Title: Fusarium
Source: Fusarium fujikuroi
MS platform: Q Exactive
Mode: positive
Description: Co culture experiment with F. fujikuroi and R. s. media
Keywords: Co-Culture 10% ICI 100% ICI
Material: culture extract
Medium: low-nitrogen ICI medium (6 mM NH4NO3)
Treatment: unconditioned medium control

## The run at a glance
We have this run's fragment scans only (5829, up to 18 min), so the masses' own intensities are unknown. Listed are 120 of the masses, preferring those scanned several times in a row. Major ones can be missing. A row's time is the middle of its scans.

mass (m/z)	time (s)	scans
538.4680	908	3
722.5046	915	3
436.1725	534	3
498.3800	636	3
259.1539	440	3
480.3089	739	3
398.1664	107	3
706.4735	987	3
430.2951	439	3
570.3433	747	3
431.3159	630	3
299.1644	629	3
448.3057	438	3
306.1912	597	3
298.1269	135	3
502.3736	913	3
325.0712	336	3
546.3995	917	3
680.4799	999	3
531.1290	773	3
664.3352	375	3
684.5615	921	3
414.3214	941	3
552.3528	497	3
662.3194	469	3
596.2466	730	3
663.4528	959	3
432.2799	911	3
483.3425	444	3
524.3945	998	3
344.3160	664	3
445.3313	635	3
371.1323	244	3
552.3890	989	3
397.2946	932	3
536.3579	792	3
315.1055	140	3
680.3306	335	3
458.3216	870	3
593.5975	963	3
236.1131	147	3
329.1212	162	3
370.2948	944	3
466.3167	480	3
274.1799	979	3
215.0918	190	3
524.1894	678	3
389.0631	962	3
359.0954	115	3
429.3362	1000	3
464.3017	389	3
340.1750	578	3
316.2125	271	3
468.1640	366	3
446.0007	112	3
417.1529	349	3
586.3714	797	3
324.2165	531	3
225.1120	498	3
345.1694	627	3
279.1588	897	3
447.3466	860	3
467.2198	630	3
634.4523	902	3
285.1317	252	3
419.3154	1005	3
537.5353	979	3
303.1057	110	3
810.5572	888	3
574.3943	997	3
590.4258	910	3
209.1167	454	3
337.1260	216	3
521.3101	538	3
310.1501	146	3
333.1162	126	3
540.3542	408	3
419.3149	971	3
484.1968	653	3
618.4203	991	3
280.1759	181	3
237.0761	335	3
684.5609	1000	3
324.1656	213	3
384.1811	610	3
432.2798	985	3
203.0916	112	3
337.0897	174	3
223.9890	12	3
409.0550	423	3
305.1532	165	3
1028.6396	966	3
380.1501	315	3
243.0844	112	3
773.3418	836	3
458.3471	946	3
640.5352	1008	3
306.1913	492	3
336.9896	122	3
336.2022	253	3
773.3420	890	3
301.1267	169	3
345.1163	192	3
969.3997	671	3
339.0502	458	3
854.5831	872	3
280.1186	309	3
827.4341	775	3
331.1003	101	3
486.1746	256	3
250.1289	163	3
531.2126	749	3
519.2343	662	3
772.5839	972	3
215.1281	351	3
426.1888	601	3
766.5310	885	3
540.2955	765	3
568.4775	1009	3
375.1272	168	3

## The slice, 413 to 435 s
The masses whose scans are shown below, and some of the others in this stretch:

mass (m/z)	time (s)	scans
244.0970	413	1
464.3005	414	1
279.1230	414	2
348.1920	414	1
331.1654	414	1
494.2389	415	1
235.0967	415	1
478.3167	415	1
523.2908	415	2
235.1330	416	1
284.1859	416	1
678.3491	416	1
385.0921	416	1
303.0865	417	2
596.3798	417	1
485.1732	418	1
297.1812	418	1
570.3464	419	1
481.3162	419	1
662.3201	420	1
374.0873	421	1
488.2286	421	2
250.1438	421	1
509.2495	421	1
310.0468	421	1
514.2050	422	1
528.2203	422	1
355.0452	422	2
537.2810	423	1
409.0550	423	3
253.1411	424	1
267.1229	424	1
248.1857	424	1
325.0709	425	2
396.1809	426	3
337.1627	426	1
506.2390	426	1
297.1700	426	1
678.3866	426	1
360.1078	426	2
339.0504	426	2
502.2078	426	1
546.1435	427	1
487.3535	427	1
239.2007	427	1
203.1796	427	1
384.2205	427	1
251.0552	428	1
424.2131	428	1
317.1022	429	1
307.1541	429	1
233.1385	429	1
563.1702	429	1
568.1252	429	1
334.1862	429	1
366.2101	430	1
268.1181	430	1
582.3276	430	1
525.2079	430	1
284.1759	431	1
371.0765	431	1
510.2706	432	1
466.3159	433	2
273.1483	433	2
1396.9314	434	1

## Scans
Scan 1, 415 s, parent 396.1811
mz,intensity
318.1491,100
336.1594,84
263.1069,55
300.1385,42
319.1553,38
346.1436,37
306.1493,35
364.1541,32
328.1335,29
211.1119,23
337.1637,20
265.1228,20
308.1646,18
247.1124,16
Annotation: C23H26NO5+; most likely C23H25NO5 as [M+H]+. No structure assigned. Confidence 0.80.
Peaks: 364.1541 = C22H22NO4+ (CH4O lost); 346.1436 = C22H20NO3+; 336.1594 = C21H22NO3+ (C2H4O2 lost); 328.1335 = C22H18NO2+; 318.1491 = C21H20NO2+ (C2H6O3 lost); 308.1646 = C20H22NO2+ (C3H4O3 lost); 306.1493 = C20H20NO2+ (C3H6O3 lost); 300.1385 = C21H18NO+; 265.1228 = C18H17O2+; 263.1069 = C18H15O2+; 247.1124 = C18H15O+; 211.1119 = C15H15O+

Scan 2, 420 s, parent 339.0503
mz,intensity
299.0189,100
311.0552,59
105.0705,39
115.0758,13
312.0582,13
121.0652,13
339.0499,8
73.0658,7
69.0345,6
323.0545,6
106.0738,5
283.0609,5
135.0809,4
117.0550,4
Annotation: Formula candidates: C18H11O7+, score 0.77. Top candidate: [M+H]+ of C18H10O7. Assuming C18H11O7+: fragments: 311.0552 C17H11O6+, 283.0609 C16H11O5+. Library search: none.

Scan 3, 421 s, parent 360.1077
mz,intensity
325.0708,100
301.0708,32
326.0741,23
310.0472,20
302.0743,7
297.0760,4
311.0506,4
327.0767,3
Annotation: Ion formula probably C18H18NO7+. Confidence 0.64.
Peaks: 325.0708 = C18H13O6+ (H2O + NH3 lost); 310.0472 = C17H10O6+•; 301.0708 = C16H13O6+ (C2H5NO lost); 297.0760 = C17H13O5+ (CH5NO2 lost)

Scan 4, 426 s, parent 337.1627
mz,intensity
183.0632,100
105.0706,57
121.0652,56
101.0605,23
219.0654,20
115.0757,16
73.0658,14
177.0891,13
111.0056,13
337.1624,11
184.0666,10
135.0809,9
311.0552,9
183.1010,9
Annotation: Fragments with one fitting formula: 135.0809 C9H11O+, 121.0652 C8H9O+, 115.0757 C6H11O2+, 105.0706 C8H9+, 101.0605 C5H9O2+, 73.0658 C4H9O+. Formula: undetermined. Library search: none.

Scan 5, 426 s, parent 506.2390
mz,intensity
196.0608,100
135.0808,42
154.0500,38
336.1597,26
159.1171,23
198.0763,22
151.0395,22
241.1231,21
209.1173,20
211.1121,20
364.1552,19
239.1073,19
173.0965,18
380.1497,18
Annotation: C26H36NO9+; most likely C26H35NO9 as [M+H]+. No structure assigned. Confidence 0.78.
Peaks: 380.1497 = C19H24O8+•; 241.1231 = C16H17O2+; 239.1073 = C16H15O2+; 211.1121 = C15H15O+; 209.1173 = C12H17O3+; 198.0763 = C9H12NO4+; 196.0608 = C9H10NO4+; 173.0965 = C12H13O+; 159.1171 = C12H15+; 154.0500 = C7H8NO3+; 151.0395 = C8H7O3+; 135.0808 = C9H11O+

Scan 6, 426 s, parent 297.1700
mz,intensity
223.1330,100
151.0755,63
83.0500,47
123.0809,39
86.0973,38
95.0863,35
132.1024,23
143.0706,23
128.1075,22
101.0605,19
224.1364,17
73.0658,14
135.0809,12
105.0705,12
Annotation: Fragments with one fitting formula: 143.0706 C7H11O3+, 135.0809 C9H11O+, 132.1024 C6H14NO2+, 128.1075 C7H14NO+, 123.0809 C8H11O+, 105.0705 C8H9+, 101.0605 C5H9O2+, 95.0863 C7H11+, 86.0973 C5H12N+, 83.0500 C5H7O+, 73.0658 C4H9O+. Commonly read as 86.0973 (leucine or isoleucine immonium), though other structures fit. Formula: undetermined. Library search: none.

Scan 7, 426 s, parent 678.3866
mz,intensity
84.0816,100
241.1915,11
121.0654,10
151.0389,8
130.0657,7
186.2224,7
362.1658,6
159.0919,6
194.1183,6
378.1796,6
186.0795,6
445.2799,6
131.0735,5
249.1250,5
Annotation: Fragments with one fitting formula: 159.0919 C10H11N2+, 130.0657 C9H8N+, 121.0654 C8H9O+, 84.0816 C5H10N+. Commonly read as 84.0816 (lysine or pipecolate immonium), though other structures fit. Formula: undetermined. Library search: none.

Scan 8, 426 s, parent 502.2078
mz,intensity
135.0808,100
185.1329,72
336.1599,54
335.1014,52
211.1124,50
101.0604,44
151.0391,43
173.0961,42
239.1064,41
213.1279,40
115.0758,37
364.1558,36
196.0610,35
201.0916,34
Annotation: Formula candidates: C26H32NO9+, score 0.72. Assuming C26H32NO9+: assigned product ions: 364.1558 C22H22NO4+, 336.1599 C21H22NO3+, 239.1064 C16H15O2+, 213.1279 C15H17O+, 211.1124 C15H15O+, 201.0916 C13H13O2+, 196.0610 C9H10NO4+, 185.1329 C14H17+, 173.0961 C12H13O+, 151.0391 C8H7O3+, 135.0808 C9H11O+, 115.0758 C6H11O2+, 101.0604 C5H9O2+. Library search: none.

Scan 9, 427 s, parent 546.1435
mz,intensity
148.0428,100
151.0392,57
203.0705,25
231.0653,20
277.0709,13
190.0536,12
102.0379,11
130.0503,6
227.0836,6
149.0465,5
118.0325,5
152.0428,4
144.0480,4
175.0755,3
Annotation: Ion formula probably C26H28NO10S+. Confidence 0.61.
Peaks: 277.0709 = C14H13O6+; 231.0653 = C13H11O4+; 203.0705 = C12H11O3+; 190.0536 = C7H12NO3S+; 151.0392 = C8H7O3+; 148.0428 = C5H10NO2S+; 130.0503 = C5H8NO3+; 118.0325 = C4H8NOS+; 102.0379 = C4H8NS+

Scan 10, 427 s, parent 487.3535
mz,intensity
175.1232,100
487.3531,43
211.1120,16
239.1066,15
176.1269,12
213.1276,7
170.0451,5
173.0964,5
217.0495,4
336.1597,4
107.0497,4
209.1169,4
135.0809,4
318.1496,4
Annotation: Formula candidates: C29H47N2O4+, score 0.31. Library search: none.

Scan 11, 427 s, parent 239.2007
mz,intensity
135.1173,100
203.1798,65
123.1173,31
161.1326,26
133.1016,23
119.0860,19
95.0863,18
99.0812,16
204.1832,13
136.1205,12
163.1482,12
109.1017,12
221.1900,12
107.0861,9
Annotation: C15H27O2+; most likely C15H26O2 as [M+H]+. No structure assigned. Confidence 0.74.
Ranked candidates for C15H26O2 [M+H]+: Bisabolol oxide A, CC1=CCC(C2(C)CCC(O)C(C)(C)O2)CC1: 0.22; Bisabolol oxide B, CC1=CCC(C2(C)CCC(C(C)(C)O)O2)CC1: 0.07; Armillariol A, CC1=CCC(C(C)=CCC(O)C(C)(C)O)CC1: 0.05; something else: 0.66
Peaks: 221.1900 = C15H25O+ (H2O lost); 203.1798 = C15H23+ (2 H2O lost); 163.1482 = C12H19+ (C3H8O2 lost); 161.1326 = C12H17+; 135.1173 = C10H15+; 123.1173 = C9H15+; 119.0860 = C9H11+; 109.1017 = C8H13+; 107.0861 = C8H11+; 99.0812 = C6H11O+; 95.0863 = C7H11+

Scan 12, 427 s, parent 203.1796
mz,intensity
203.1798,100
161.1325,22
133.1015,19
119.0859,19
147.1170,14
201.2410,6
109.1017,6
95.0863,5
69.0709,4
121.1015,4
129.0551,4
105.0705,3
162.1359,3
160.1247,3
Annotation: Elutes with scan 11, and the two masses fit one molecule, C15H26O2, as [M+H]+ there and [M+H-2H2O]+ here. That would make the ion C15H23+.
Peaks: 203.1798 = C15H23+ (precursor); 161.1325 = C12H17+ (C3H6 lost); 160.1247 = C12H16+•; 147.1170 = C11H15+ (C4H8 lost); 133.1015 = C10H13+ (C5H10 lost); 121.1015 = C9H13+ (C6H10 lost); 119.0859 = C9H11+ (C6H12 lost); 109.1017 = C8H13+ (C7H10 lost); 105.0705 = C8H9+ (C7H14 lost); 95.0863 = C7H11+; 69.0709 = C5H9+

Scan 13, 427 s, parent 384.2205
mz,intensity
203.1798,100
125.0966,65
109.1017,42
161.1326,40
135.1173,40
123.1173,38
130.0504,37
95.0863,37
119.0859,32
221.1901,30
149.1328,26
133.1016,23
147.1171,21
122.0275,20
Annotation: Precursor ion composition C20H34NO4S+; no structure assigned.
Peaks: 221.1901 = C15H25O+; 203.1798 = C15H23+; 161.1326 = C12H17+; 149.1328 = C11H17+; 147.1171 = C11H15+; 135.1173 = C10H15+; 133.1016 = C10H13+; 130.0504 = C5H8NO3+; 125.0966 = C8H13O+; 123.1173 = C9H15+; 122.0275 = C3H8NO2S+; 119.0859 = C9H11+; 109.1017 = C8H13+; 95.0863 = C7H11+

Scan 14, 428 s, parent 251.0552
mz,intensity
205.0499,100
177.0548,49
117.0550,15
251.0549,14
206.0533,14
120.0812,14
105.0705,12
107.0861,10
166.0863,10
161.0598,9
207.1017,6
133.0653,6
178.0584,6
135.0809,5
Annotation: Neutral losses: CH2O2 to 205.0499, C2H2O3 to 177.0548. Formula candidates: C12H11O6+, score 0.86. Top candidate: [M+H]+ of C12H10O6. Assuming C12H11O6+: assigned ions: 205.0499 C11H9O4+, 177.0548 C10H9O3+, 161.0598 C10H9O2+, 135.0809 C9H11O+, 133.0653 C9H9O+, 105.0705 C8H9+. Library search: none. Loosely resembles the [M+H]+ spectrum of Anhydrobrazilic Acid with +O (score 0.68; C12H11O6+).

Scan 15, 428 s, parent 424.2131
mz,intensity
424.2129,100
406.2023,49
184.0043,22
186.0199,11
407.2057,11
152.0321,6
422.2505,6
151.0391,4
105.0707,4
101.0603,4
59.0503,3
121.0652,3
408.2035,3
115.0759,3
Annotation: Formula candidates: C25H30NO5+, score 0.74; C20H35NNaO5S+, score 0.12. Assuming C25H30NO5+: assigned product ions: 406.2023 C25H28NO4+, 151.0391 C8H7O3+, 121.0652 C8H9O+, 115.0759 C6H11O2+, 105.0707 C8H9+, 101.0603 C5H9O2+, 59.0503 C3H7O+. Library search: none.

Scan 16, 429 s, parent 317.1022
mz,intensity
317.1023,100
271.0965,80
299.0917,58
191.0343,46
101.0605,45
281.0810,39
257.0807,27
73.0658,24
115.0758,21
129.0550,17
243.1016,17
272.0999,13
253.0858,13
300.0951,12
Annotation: C17H17O6+; most likely C17H16O6 as [M+H]+. No structure assigned. Confidence 0.84.
Peaks: 317.1023 = C17H17O6+ (precursor); 299.0917 = C17H15O5+ (H2O lost); 281.0810 = C17H13O4+ (2 H2O lost); 271.0965 = C16H15O4+ (CH2O2 lost); 257.0807 = C15H13O4+ (C2H4O2 lost); 253.0858 = C16H13O3+ (CH2O2 + H2O lost); 243.1016 = C15H15O3+ (C2H2O3 lost); 191.0343 = C10H7O4+; 129.0550 = C6H9O3+; 115.0758 = C6H11O2+; 101.0605 = C5H9O2+; 73.0658 = C4H9O+

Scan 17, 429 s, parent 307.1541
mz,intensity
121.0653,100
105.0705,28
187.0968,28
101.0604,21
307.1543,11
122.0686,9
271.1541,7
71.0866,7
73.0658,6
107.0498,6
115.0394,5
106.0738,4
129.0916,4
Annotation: C17H23O5+; most likely C17H22O5 as [M+H]+. No structure assigned. Confidence 0.83.
Peaks: 307.1543 = C17H23O5+ (precursor); 187.0968 = C9H15O4+; 129.0916 = C7H13O2+; 121.0653 = C8H9O+; 115.0394 = C5H7O3+; 107.0498 = C7H7O+; 105.0705 = C8H9+; 101.0604 = C5H9O2+; 73.0658 = C4H9O+; 71.0866 = C5H11+

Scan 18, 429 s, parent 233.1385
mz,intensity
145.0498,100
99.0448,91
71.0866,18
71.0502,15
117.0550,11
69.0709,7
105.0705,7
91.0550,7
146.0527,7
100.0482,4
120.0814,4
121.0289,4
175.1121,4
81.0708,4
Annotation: C11H21O5+; most likely C11H20O5 as [M+H]+. No structure assigned. Confidence 0.78.
Peaks: 145.0498 = C6H9O4+ (C5H12O lost); 121.0289 = C7H5O2+; 117.0550 = C5H9O3+; 105.0705 = C8H9+; 99.0448 = C5H7O2+; 91.0550 = C7H7+; 81.0708 = C6H9+; 71.0866 = C5H11+; 71.0502 = C4H7O+; 69.0709 = C5H9+

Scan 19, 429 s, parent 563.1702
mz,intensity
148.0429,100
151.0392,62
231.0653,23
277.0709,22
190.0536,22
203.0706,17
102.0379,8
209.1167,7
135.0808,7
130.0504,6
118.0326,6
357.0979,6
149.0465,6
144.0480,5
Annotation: Fragments with one fitting formula: 135.0808 C9H11O+, 130.0504 C5H8NO3+. Formula: undetermined. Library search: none.

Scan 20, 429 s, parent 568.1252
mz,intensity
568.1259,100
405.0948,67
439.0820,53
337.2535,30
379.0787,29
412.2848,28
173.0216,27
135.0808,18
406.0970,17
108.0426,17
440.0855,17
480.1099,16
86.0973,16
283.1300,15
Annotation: Fragments with one fitting formula: 135.0808 C9H11O+, 86.0973 C5H12N+. Commonly read as 86.0973 (leucine or isoleucine immonium), though other structures fit. Formula: undetermined. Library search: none.

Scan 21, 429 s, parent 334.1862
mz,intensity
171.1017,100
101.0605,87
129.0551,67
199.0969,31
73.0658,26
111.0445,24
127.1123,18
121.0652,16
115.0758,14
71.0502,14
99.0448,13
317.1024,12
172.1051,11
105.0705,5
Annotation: Ion formula probably C15H28NO7+. The call may need more than this one scan. Confidence 0.61.
Peaks: 199.0969 = C10H15O4+; 171.1017 = C9H15O3+; 129.0551 = C6H9O3+; 127.1123 = C8H15O+; 121.0652 = C8H9O+; 115.0758 = C6H11O2+; 111.0445 = C6H7O2+; 105.0705 = C8H9+; 101.0605 = C5H9O2+; 99.0448 = C5H7O2+; 73.0658 = C4H9O+; 71.0502 = C4H7O+

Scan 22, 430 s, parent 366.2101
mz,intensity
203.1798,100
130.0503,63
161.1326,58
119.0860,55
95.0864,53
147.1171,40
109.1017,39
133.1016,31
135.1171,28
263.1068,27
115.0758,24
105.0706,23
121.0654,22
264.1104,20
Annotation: Ion formula probably C20H32NO3S+. Confidence 0.65.
Peaks: 203.1798 = C15H23+; 161.1326 = C12H17+; 147.1171 = C11H15+; 135.1171 = C10H15+; 133.1016 = C10H13+; 130.0503 = C5H8NO3+; 121.0654 = C8H9O+; 119.0860 = C9H11+; 115.0758 = C6H11O2+; 109.1017 = C8H13+; 105.0706 = C8H9+; 95.0864 = C7H11+

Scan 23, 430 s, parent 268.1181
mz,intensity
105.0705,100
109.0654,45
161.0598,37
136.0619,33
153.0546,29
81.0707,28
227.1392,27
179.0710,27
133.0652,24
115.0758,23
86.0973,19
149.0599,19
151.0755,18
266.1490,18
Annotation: Ion formula probably C13H18NO5+. Confidence 0.84.
Peaks: 179.0710 = C10H11O3+ (C3H7NO2 lost); 161.0598 = C10H9O2+; 153.0546 = C8H9O3+; 151.0755 = C9H11O2+; 149.0599 = C9H9O2+; 133.0652 = C9H9O+; 115.0758 = C6H11O2+; 109.0654 = C7H9O+; 105.0705 = C8H9+; 86.0973 = C5H12N+; 81.0707 = C6H9+

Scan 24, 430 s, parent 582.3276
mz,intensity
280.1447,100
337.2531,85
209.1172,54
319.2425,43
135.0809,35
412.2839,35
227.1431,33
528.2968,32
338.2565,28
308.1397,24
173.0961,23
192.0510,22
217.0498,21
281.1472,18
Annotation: Neutral losses: 3 H2O to 528.2968. Fragments with one fitting formula: 135.0809 C9H11O+. Formula: undetermined. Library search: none.

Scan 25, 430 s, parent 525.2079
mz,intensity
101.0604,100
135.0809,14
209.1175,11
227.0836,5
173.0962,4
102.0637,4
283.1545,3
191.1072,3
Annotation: Fragments with one fitting formula: 135.0809 C9H11O+, 101.0604 C5H9O2+. Formula candidates: C25H37N2O6S2+, score 0.14. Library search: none.

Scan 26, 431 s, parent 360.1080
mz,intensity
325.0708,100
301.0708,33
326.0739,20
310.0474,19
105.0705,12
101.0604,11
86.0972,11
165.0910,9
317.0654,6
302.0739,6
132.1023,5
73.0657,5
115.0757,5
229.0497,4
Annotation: Ion formula probably C18H18NO7+. Confidence 0.64.
Peaks: 325.0708 = C18H13O6+ (H2O + NH3 lost); 317.0654 = C16H13O7+ (C2H5N lost); 310.0474 = C17H10O6+•; 301.0708 = C16H13O6+ (C2H5NO lost); 229.0497 = C13H9O4+; 165.0910 = C10H13O2+; 115.0757 = C6H11O2+; 105.0705 = C8H9+; 101.0604 = C5H9O2+; 73.0657 = C4H9O+

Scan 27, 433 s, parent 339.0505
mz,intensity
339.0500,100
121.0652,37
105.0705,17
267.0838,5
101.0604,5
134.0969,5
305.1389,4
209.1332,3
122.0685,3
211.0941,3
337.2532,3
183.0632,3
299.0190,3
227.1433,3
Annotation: Fragments with one fitting formula: 134.0969 C9H12N+, 121.0652 C8H9O+, 105.0705 C8H9+, 101.0604 C5H9O2+. Formula candidates: C13H16NaO7S+, score 0.15. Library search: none.

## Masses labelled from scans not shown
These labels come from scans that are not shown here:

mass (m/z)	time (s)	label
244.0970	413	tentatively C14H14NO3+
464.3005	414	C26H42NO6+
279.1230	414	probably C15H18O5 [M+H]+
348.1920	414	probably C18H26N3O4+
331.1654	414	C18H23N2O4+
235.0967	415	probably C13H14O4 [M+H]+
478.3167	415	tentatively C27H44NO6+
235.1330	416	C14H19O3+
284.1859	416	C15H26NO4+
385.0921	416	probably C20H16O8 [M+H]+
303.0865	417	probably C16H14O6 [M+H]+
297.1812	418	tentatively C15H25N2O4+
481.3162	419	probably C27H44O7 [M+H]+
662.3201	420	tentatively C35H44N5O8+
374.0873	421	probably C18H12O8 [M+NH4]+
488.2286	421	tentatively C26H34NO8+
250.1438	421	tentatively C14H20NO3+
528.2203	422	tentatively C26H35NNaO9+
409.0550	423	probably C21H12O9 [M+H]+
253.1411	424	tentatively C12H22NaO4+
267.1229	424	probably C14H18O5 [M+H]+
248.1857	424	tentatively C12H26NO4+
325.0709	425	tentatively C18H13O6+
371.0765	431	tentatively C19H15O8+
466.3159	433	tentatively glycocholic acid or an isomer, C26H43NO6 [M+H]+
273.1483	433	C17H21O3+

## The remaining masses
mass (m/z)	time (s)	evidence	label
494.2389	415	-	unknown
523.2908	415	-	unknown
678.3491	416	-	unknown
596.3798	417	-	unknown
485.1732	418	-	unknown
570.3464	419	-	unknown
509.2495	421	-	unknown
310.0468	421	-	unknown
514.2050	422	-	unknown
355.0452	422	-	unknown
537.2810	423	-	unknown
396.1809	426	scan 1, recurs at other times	probably C23H25NO5 [M+H]+ (perhaps background, or a peak's tail)
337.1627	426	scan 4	unknown
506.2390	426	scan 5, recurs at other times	probably C26H35NO9 [M+H]+ (perhaps background, or a peak's tail)
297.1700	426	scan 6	unknown
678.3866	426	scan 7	unknown
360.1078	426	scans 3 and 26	tentatively C18H18NO7+
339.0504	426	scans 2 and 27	unknown
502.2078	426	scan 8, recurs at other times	unknown (perhaps background, or a peak's tail)
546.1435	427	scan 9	tentatively C26H28NO10S+
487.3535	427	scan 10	unknown
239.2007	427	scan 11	probably C15H26O2 [M+H]+
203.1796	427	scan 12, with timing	probably [M+H-2H2O]+ of the molecule that gives 239.2007 (C15H26O2)
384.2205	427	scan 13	C20H34NO4S+
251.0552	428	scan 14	unknown
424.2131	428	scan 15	unknown
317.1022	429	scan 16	probably C17H16O6 [M+H]+
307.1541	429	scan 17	probably C17H22O5 [M+H]+
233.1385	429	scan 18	probably C11H20O5 [M+H]+
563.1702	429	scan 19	unknown
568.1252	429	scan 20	unknown
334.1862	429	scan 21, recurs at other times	tentatively C15H28NO7+ (perhaps background, or a peak's tail)
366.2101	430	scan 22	tentatively C20H32NO3S+
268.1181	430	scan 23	tentatively C13H18NO5+
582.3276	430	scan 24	unknown
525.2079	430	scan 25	unknown
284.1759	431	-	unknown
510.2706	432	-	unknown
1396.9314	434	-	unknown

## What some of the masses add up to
- At 427 s, 2 masses probably come from one molecule, C15H26O2: 239.2007 [M+H]+ and 203.1796 [M+H-2H2O]+.